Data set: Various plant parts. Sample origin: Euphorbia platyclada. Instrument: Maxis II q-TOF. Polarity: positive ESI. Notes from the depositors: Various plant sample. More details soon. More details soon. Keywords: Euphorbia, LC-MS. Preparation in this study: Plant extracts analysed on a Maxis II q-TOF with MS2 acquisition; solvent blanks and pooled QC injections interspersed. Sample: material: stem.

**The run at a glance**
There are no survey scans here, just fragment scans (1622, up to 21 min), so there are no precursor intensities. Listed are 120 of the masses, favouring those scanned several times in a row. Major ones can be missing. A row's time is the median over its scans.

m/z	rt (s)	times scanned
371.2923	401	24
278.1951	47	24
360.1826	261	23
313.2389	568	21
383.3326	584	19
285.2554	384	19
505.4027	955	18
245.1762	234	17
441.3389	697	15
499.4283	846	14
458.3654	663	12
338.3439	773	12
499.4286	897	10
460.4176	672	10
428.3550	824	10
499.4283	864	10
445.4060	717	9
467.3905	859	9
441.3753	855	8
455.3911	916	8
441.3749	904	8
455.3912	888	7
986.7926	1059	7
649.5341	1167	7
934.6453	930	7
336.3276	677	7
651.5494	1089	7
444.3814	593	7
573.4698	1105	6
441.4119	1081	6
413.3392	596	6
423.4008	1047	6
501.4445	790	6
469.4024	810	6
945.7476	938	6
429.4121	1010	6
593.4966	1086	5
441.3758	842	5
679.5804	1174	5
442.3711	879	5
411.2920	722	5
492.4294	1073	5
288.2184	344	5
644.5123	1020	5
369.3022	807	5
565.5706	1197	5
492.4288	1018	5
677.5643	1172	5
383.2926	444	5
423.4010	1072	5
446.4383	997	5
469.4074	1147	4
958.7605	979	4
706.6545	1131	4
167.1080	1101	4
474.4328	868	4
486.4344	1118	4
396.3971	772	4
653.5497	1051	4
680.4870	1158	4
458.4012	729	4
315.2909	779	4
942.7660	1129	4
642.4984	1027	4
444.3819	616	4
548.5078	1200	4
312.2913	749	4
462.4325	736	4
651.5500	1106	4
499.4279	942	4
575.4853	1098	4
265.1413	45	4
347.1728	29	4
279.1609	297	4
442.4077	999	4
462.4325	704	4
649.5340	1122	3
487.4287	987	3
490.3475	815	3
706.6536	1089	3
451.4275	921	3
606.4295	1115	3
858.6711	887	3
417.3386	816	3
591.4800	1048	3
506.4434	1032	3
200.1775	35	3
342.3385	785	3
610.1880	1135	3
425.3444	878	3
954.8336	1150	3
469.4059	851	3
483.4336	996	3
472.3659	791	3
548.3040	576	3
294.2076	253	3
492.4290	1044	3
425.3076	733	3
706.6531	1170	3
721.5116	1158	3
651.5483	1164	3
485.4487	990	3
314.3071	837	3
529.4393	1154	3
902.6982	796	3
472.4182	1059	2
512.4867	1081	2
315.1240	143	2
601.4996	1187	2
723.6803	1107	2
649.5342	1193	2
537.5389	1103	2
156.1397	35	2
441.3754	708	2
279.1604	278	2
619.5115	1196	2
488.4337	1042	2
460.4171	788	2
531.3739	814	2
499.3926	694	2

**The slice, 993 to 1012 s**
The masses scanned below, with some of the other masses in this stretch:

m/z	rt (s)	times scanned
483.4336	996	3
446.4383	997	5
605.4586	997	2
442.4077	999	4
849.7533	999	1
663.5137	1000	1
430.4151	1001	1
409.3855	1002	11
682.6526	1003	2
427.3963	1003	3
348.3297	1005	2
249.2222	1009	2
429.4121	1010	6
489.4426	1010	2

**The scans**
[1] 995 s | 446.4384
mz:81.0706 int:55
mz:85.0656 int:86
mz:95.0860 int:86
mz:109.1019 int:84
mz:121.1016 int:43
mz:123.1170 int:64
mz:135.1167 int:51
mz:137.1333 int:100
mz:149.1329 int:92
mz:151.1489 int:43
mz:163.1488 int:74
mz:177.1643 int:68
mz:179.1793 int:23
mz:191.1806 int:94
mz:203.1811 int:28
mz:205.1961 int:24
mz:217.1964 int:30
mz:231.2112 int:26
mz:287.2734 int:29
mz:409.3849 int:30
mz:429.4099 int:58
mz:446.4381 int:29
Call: C30H56NO+; most likely C30H52O as [M+NH4]+. No structure assigned. A better scan would help confirm this.
Peaks:
446.4381 precursor
429.4099 C30H53O+ loss of NH3
287.2734 C21H35+
231.2112 C17H27+
217.1964 C16H25+
205.1961 C15H25+
179.1793 C13H23+
177.1643 C13H21+
151.1489 C11H19+
137.1333 C10H17+
109.1019 C8H13+
95.0860 C7H11+
85.0656 C5H9O+
81.0706 C6H9+

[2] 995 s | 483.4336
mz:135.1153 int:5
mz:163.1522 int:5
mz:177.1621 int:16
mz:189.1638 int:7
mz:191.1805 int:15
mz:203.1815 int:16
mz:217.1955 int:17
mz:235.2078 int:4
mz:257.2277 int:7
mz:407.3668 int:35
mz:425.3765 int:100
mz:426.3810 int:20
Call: Tentative composition C32H55N2O+.
Peaks:
425.3765 C30H49O+ loss of C2H6N2
407.3668 C30H47+ loss of C2H8N2O
257.2277 C19H29+
235.2078 C16H27O+
217.1955 C16H25+
189.1638 C14H21+
177.1621 C13H21+

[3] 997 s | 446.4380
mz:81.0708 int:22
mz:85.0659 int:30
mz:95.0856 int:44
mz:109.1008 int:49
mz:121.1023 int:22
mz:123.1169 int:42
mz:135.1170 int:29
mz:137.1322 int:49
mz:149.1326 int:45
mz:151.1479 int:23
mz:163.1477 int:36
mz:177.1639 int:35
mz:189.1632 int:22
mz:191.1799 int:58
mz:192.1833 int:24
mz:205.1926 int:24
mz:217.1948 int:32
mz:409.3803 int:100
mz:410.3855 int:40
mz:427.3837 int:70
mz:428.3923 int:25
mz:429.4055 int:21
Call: C30H56NO+; most likely C30H52O as [M+NH4]+. No structure assigned.
Peaks:
429.4055 C30H53O+ loss of NH3
217.1948 C16H25+
189.1632 C14H21+
177.1639 C13H21+
151.1479 C11H19+
137.1322 C10H17+
109.1008 C8H13+
95.0856 C7H11+
85.0659 C5H9O+
81.0708 C6H9+

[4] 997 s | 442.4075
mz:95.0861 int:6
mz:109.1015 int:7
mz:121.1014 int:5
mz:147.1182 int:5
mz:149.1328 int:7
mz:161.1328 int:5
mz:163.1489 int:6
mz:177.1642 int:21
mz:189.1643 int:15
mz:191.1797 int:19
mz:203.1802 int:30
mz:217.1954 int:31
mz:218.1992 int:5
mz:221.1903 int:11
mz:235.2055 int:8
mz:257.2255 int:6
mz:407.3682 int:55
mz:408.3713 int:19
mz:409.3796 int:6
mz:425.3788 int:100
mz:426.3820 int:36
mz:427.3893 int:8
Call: Tentative composition C31H53O+. What was isolated is the M+1 isotope of that ion.

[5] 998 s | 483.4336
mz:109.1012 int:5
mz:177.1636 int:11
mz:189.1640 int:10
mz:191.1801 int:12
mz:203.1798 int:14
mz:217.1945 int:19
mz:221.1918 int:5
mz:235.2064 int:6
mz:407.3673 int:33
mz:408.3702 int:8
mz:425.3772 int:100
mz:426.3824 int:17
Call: Tentative composition C32H55N2O+.
Peaks:
425.3772 C30H49O+ loss of C2H6N2
407.3673 C30H47+ loss of C2H8N2O
235.2064 C16H27O+
221.1918 C15H25O+
217.1945 C16H25+
189.1640 C14H21+
177.1636 C13H21+
109.1012 C8H13+

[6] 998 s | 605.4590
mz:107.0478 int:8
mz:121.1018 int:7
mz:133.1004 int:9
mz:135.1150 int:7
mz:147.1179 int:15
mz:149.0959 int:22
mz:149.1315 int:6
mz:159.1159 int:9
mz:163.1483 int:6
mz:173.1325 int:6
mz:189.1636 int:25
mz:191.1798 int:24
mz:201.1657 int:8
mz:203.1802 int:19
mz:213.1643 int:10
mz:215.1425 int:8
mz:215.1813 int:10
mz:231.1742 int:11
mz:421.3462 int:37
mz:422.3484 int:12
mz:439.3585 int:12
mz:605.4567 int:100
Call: Tentative composition C40H61O4+. A better scan would help confirm this.
Peaks:
605.4567 precursor
439.3585 C30H47O2+
421.3462 C30H45O+
231.1742 C16H23O+
215.1813 C16H23+
215.1425 C15H19O+
213.1643 C16H21+
201.1657 C15H21+
189.1636 C14H21+
173.1325 C13H17+
159.1159 C12H15+
149.0959 C10H13O+
147.1179 C11H15+
133.1004 C10H13+
107.0478 C7H7O+

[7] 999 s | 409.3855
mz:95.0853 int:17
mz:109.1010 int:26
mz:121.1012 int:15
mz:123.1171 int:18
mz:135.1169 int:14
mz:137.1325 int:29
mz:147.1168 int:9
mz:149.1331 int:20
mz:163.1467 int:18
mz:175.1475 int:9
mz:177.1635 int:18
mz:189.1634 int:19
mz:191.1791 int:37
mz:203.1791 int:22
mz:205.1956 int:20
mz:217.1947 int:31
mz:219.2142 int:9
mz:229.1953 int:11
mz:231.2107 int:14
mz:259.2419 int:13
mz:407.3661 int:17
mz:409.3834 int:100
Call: Composition C30H49+; not identified further. A better scan would help confirm this.
Peaks:
409.3834 precursor
259.2419 C19H31+
231.2107 C17H27+
229.1953 C17H25+
217.1947 C16H25+
205.1956 C15H25+
189.1634 C14H21+
177.1635 C13H21+
175.1475 C13H19+
147.1168 C11H15+
137.1325 C10H17+
109.1010 C8H13+
95.0853 C7H11+

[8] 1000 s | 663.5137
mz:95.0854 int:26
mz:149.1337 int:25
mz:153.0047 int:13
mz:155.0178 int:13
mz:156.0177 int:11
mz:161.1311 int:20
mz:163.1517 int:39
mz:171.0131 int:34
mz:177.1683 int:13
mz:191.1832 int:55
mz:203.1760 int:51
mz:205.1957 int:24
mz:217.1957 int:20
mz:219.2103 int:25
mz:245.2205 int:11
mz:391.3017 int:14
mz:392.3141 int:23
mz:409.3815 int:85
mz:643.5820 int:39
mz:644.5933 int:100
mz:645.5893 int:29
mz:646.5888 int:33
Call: No confident match or formula.

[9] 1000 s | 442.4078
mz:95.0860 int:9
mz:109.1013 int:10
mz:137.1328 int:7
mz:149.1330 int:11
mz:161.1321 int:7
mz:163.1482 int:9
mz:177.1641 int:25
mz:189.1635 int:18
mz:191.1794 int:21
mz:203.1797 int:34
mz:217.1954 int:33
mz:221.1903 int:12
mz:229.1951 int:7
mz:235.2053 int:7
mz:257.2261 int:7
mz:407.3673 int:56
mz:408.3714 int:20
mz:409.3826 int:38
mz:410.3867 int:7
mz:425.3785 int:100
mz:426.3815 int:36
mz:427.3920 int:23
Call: Ranked ion formulas (unconfirmed): C30H52NO+ 0.63. The first would be C30H51NO as [M+H]+. Assuming C30H52NO+: peaks explained: 425.3785 C30H49O+, 407.3673 C30H47+, 257.2261 C19H29+, 235.2053 C16H27O+, 229.1951 C17H25+, 221.1903 C15H25O+, 217.1954 C16H25+, 189.1635 C14H21+, 177.1641 C13H21+, 161.1321 C12H17+, 137.1328 C10H17+, 109.1013 C8H13+, 95.0860 C7H11+. Mass differences fit NH3 to 425.3785, H2O + NH3 to 407.3673.

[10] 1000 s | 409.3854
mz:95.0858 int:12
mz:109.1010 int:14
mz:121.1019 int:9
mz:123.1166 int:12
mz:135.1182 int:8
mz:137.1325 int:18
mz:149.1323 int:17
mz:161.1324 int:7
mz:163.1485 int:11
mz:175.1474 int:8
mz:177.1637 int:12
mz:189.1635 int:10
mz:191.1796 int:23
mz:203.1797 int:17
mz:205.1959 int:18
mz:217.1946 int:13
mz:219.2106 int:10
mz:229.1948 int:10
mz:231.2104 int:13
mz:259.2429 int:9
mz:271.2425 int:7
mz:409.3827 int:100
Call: Composition C30H49+; not identified further. A better scan would help confirm this.
Peaks:
409.3827 precursor
271.2425 C20H31+
259.2429 C19H31+
231.2104 C17H27+
229.1948 C17H25+
219.2106 C16H27+
217.1946 C16H25+
205.1959 C15H25+
189.1635 C14H21+
177.1637 C13H21+
175.1474 C13H19+
161.1324 C12H17+
137.1325 C10H17+
109.1010 C8H13+
95.0858 C7H11+

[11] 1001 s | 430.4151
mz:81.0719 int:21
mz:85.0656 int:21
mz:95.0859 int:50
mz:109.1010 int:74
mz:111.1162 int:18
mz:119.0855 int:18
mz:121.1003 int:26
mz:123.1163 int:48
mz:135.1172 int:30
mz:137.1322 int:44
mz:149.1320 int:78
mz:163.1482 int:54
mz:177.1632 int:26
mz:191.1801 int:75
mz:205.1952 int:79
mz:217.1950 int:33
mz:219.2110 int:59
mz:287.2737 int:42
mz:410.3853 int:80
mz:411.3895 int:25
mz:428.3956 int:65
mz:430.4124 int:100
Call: Small ions: 111.1162 C8H15+.

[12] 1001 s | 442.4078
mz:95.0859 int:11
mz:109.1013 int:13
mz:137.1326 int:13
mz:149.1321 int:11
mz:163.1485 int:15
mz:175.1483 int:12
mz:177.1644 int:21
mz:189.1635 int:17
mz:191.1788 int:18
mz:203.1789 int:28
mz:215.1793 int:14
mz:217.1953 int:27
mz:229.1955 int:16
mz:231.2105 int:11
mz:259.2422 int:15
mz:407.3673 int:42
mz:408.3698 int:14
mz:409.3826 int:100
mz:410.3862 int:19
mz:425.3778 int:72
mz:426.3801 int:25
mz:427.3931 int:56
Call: Ranked ion formulas (unconfirmed): C30H52NO+ 0.33; C27H56NOS+ 0.22. Mass differences fit NH3 to 425.3778, H2O + NH3 to 407.3673.

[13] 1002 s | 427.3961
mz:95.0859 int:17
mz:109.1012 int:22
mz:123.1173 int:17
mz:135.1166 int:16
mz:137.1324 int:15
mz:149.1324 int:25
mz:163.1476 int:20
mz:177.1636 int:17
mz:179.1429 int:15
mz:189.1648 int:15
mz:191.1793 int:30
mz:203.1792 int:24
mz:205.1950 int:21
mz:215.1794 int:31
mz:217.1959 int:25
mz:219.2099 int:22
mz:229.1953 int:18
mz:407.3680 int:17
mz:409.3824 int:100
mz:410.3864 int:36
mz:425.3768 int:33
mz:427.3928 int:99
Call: Composition C30H51O+; not identified further.
Peaks:
427.3928 precursor
409.3824 C30H49+ loss of H2O
229.1953 C17H25+
219.2099 C16H27+
217.1959 C16H25+
215.1794 C16H23+
205.1950 C15H25+
189.1648 C14H21+
179.1429 C12H19O+
177.1636 C13H21+
137.1324 C10H17+
109.1012 C8H13+
95.0859 C7H11+

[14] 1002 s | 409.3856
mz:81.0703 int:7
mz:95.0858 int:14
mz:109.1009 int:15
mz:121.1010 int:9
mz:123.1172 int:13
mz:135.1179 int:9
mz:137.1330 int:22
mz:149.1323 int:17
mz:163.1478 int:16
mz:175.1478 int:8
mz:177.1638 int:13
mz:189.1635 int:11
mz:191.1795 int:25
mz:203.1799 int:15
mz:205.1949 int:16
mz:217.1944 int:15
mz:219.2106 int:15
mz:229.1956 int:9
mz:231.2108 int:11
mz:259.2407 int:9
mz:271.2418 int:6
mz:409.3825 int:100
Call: Composition C30H49+; not identified further. A better scan would help confirm this.
Peaks:
409.3825 precursor
271.2418 C20H31+
259.2407 C19H31+
231.2108 C17H27+
229.1956 C17H25+
219.2106 C16H27+
217.1944 C16H25+
205.1949 C15H25+
189.1635 C14H21+
177.1638 C13H21+
175.1478 C13H19+
137.1330 C10H17+
109.1009 C8H13+
95.0858 C7H11+
81.0703 C6H9+

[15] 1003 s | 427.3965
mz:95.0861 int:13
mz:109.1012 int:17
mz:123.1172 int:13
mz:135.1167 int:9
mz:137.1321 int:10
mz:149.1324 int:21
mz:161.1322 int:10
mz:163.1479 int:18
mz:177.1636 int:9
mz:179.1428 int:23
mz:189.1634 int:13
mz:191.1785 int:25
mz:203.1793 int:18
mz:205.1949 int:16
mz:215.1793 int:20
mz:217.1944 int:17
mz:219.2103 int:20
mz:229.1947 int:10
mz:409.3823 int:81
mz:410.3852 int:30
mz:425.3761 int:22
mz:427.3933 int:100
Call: Composition C30H51O+; not identified further.
Possible structures for C30H50O [M+H]+ (probability):
obtusifoliol, C=C(CCC(C)C1CCC2(C)C3=C(CCC12C)C1(C)CCC(O)C(C)C1CC3)C(C)C, p=0.19
cucurbitadienol, CC(C)=CCCC(C)C1CCC2(C)C3CC=C4C(CCC(O)C4(C)C)C3(C)CCC12C, p=0.10
lanosterol, CC(C)=CCCC(C)C1CCC2(C)C3=C(CCC12C)C1(C)CCC(O)C(C)(C)C1CC3, p=0.07
cycloartenol, CC(C)=CCCC(C)C1CCC2(C)C3CCC4C(C)(C)C(O)CCC45CC35CCC12C, p=0.06
none of these, p=0.58
Peaks:
427.3933 precursor
409.3823 C30H49+ loss of H2O
229.1947 C17H25+
219.2103 C16H27+
217.1944 C16H25+
215.1793 C16H23+
205.1949 C15H25+
189.1634 C14H21+
179.1428 C12H19O+
177.1636 C13H21+
161.1322 C12H17+
137.1321 C10H17+
109.1012 C8H13+
95.0861 C7H11+

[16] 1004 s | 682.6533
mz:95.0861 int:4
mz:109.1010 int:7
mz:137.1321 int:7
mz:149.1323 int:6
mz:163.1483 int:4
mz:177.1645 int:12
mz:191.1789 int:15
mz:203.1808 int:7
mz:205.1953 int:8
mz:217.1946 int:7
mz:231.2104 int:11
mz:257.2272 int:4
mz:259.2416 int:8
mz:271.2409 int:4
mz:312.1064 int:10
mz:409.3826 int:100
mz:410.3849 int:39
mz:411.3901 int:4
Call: C46H84NO2+; most likely C46H80O2 as [M+NH4]+. No structure assigned.
Peaks:
409.3826 C30H49+
271.2409 C20H31+
259.2416 C19H31+
257.2272 C19H29+
231.2104 C17H27+
217.1946 C16H25+
205.1953 C15H25+
177.1645 C13H21+
137.1321 C10H17+
109.1010 C8H13+
95.0861 C7H11+

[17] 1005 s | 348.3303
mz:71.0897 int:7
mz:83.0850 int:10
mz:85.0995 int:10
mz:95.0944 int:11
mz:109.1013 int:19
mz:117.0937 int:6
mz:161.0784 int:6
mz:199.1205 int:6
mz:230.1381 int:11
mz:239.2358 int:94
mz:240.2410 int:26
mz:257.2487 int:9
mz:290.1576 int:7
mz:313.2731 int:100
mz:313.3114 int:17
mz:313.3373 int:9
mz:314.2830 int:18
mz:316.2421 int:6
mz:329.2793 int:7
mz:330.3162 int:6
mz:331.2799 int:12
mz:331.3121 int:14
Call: Small ions: 85.0995 C6H13+, 83.0850 C6H11+.

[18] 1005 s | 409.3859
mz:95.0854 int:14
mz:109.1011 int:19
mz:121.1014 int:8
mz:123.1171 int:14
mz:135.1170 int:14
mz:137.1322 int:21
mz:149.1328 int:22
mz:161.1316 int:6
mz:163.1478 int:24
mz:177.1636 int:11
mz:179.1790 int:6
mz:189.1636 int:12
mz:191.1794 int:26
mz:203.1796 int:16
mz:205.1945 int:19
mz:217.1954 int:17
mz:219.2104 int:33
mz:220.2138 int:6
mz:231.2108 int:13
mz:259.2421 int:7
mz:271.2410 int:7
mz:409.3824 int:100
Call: Tentative composition C30H49+. A better scan would help confirm this.
Peaks:
409.3824 precursor
271.2410 C20H31+
259.2421 C19H31+
231.2108 C17H27+
219.2104 C16H27+
217.1954 C16H25+
205.1945 C15H25+
189.1636 C14H21+
179.1790 C13H23+
177.1636 C13H21+
161.1316 C12H17+
137.1322 C10H17+
109.1011 C8H13+
95.0854 C7H11+

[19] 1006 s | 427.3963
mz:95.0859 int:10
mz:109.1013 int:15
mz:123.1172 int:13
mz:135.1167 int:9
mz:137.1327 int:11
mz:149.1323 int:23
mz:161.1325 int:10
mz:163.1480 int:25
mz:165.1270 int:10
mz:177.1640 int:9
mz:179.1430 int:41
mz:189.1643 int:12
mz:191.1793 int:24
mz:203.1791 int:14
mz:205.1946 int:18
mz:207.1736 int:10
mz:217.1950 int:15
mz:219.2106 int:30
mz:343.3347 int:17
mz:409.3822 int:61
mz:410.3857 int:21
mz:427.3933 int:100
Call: C30H51O+; most likely C30H50O as [M+H]+. No structure assigned. Class: Prenol lipids.
Peaks:
427.3933 precursor
409.3822 C30H49+ loss of H2O
343.3347 C25H43+ loss of C5H8O
219.2106 C16H27+
217.1950 C16H25+
207.1736 C14H23O+
205.1946 C15H25+
189.1643 C14H21+
179.1430 C12H19O+
177.1640 C13H21+
165.1270 C11H17O+
161.1325 C12H17+
137.1327 C10H17+
109.1013 C8H13+
95.0859 C7H11+

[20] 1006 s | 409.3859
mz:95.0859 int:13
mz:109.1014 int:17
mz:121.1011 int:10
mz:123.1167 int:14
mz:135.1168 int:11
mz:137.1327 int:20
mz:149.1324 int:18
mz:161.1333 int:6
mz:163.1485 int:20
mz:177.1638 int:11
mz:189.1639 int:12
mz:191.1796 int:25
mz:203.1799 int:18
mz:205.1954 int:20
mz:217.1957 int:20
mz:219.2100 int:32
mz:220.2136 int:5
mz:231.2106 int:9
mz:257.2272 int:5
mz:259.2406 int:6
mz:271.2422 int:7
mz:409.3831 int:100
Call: Tentative composition C30H49+. A better scan would help confirm this.
Peaks:
409.3831 precursor
271.2422 C20H31+
259.2406 C19H31+
257.2272 C19H29+
231.2106 C17H27+
219.2100 C16H27+
217.1957 C16H25+
205.1954 C15H25+
189.1639 C14H21+
177.1638 C13H21+
161.1333 C12H17+
137.1327 C10H17+
109.1014 C8H13+
95.0859 C7H11+

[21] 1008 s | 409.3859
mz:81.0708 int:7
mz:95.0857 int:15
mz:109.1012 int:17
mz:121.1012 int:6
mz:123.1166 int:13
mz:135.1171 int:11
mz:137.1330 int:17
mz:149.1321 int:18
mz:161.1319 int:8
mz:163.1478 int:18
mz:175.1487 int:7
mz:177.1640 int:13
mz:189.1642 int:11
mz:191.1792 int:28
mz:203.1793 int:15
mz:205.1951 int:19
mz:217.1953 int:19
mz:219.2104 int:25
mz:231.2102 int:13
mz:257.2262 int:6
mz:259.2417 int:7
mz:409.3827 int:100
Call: Composition C30H49+; not identified further. A better scan would help confirm this.
Peaks:
409.3827 precursor
259.2417 C19H31+
257.2262 C19H29+
231.2102 C17H27+
219.2104 C16H27+
217.1953 C16H25+
205.1951 C15H25+
189.1642 C14H21+
177.1640 C13H21+
175.1487 C13H19+
161.1319 C12H17+
137.1330 C10H17+
109.1012 C8H13+
95.0857 C7H11+
81.0708 C6H9+

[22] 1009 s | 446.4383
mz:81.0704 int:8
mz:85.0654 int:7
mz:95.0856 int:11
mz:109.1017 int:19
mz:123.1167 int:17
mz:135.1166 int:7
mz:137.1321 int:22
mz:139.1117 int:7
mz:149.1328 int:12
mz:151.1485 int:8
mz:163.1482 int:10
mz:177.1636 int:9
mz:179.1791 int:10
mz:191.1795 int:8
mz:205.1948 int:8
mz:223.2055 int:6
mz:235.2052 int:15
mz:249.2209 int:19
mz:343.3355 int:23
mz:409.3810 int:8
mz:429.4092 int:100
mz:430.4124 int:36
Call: C30H56NO+; most likely C30H52O as [M+NH4]+. No structure assigned. A better scan would help confirm this.
Peaks:
429.4092 C30H53O+ loss of NH3
343.3355 C25H43+
249.2209 C17H29O+
235.2052 C16H27O+
223.2055 C15H27O+
205.1948 C15H25+
179.1791 C13H23+
177.1636 C13H21+
151.1485 C11H19+
139.1117 C9H15O+
137.1321 C10H17+
109.1017 C8H13+
95.0856 C7H11+
85.0654 C5H9O+
81.0704 C6H9+

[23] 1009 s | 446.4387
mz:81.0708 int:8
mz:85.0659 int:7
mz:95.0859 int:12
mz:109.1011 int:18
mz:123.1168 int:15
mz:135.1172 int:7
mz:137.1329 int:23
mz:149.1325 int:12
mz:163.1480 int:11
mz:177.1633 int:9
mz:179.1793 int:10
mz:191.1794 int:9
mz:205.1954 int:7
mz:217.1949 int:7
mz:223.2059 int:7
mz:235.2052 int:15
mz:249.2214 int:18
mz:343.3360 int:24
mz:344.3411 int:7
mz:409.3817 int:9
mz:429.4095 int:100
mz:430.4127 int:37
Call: C30H56NO+; most likely C30H52O as [M+NH4]+. No structure assigned. A better scan would help confirm this.
Peaks:
429.4095 C30H53O+ loss of NH3
343.3360 C25H43+
249.2214 C17H29O+
235.2052 C16H27O+
223.2059 C15H27O+
217.1949 C16H25+
205.1954 C15H25+
179.1793 C13H23+
177.1633 C13H21+
137.1329 C10H17+
109.1011 C8H13+
95.0859 C7H11+
85.0659 C5H9O+
81.0708 C6H9+

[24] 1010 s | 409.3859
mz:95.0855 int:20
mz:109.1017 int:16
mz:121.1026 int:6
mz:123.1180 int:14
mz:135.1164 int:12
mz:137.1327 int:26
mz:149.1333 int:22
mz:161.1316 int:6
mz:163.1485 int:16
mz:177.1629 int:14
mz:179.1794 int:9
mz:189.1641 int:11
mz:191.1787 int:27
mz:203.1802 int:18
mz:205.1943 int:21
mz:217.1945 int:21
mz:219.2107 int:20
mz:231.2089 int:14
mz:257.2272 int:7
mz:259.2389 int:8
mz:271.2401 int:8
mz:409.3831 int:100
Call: Composition C30H49+; not identified further. A better scan would help confirm this.
Peaks:
409.3831 precursor
271.2401 C20H31+
259.2389 C19H31+
257.2272 C19H29+
231.2089 C17H27+
219.2107 C16H27+
217.1945 C16H25+
205.1943 C15H25+
189.1641 C14H21+
179.1794 C13H23+
177.1629 C13H21+
161.1316 C12H17+
137.1327 C10H17+
109.1017 C8H13+
95.0855 C7H11+

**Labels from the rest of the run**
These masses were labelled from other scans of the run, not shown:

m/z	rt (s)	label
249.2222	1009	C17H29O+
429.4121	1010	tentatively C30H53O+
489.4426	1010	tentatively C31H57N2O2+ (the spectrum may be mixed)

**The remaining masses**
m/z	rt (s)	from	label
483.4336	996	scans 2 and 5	tentatively C32H55N2O+
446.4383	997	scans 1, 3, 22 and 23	probably C30H52O [M+NH4]+
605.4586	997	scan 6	tentatively C40H61O4+
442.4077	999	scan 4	perhaps an isotope peak of C31H53O+
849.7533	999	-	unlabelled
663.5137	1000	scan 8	unlabelled
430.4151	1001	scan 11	unlabelled
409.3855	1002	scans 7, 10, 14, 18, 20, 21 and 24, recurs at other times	probably C30H49+ (perhaps background, or a peak's tail)
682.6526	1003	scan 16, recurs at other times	probably C46H80O2 [M+NH4]+ (perhaps background, or a peak's tail)
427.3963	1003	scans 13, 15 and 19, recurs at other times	probably C30H50O [M+H]+ (perhaps background, or a peak's tail)
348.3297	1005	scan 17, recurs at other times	unlabelled (perhaps background, or a peak's tail)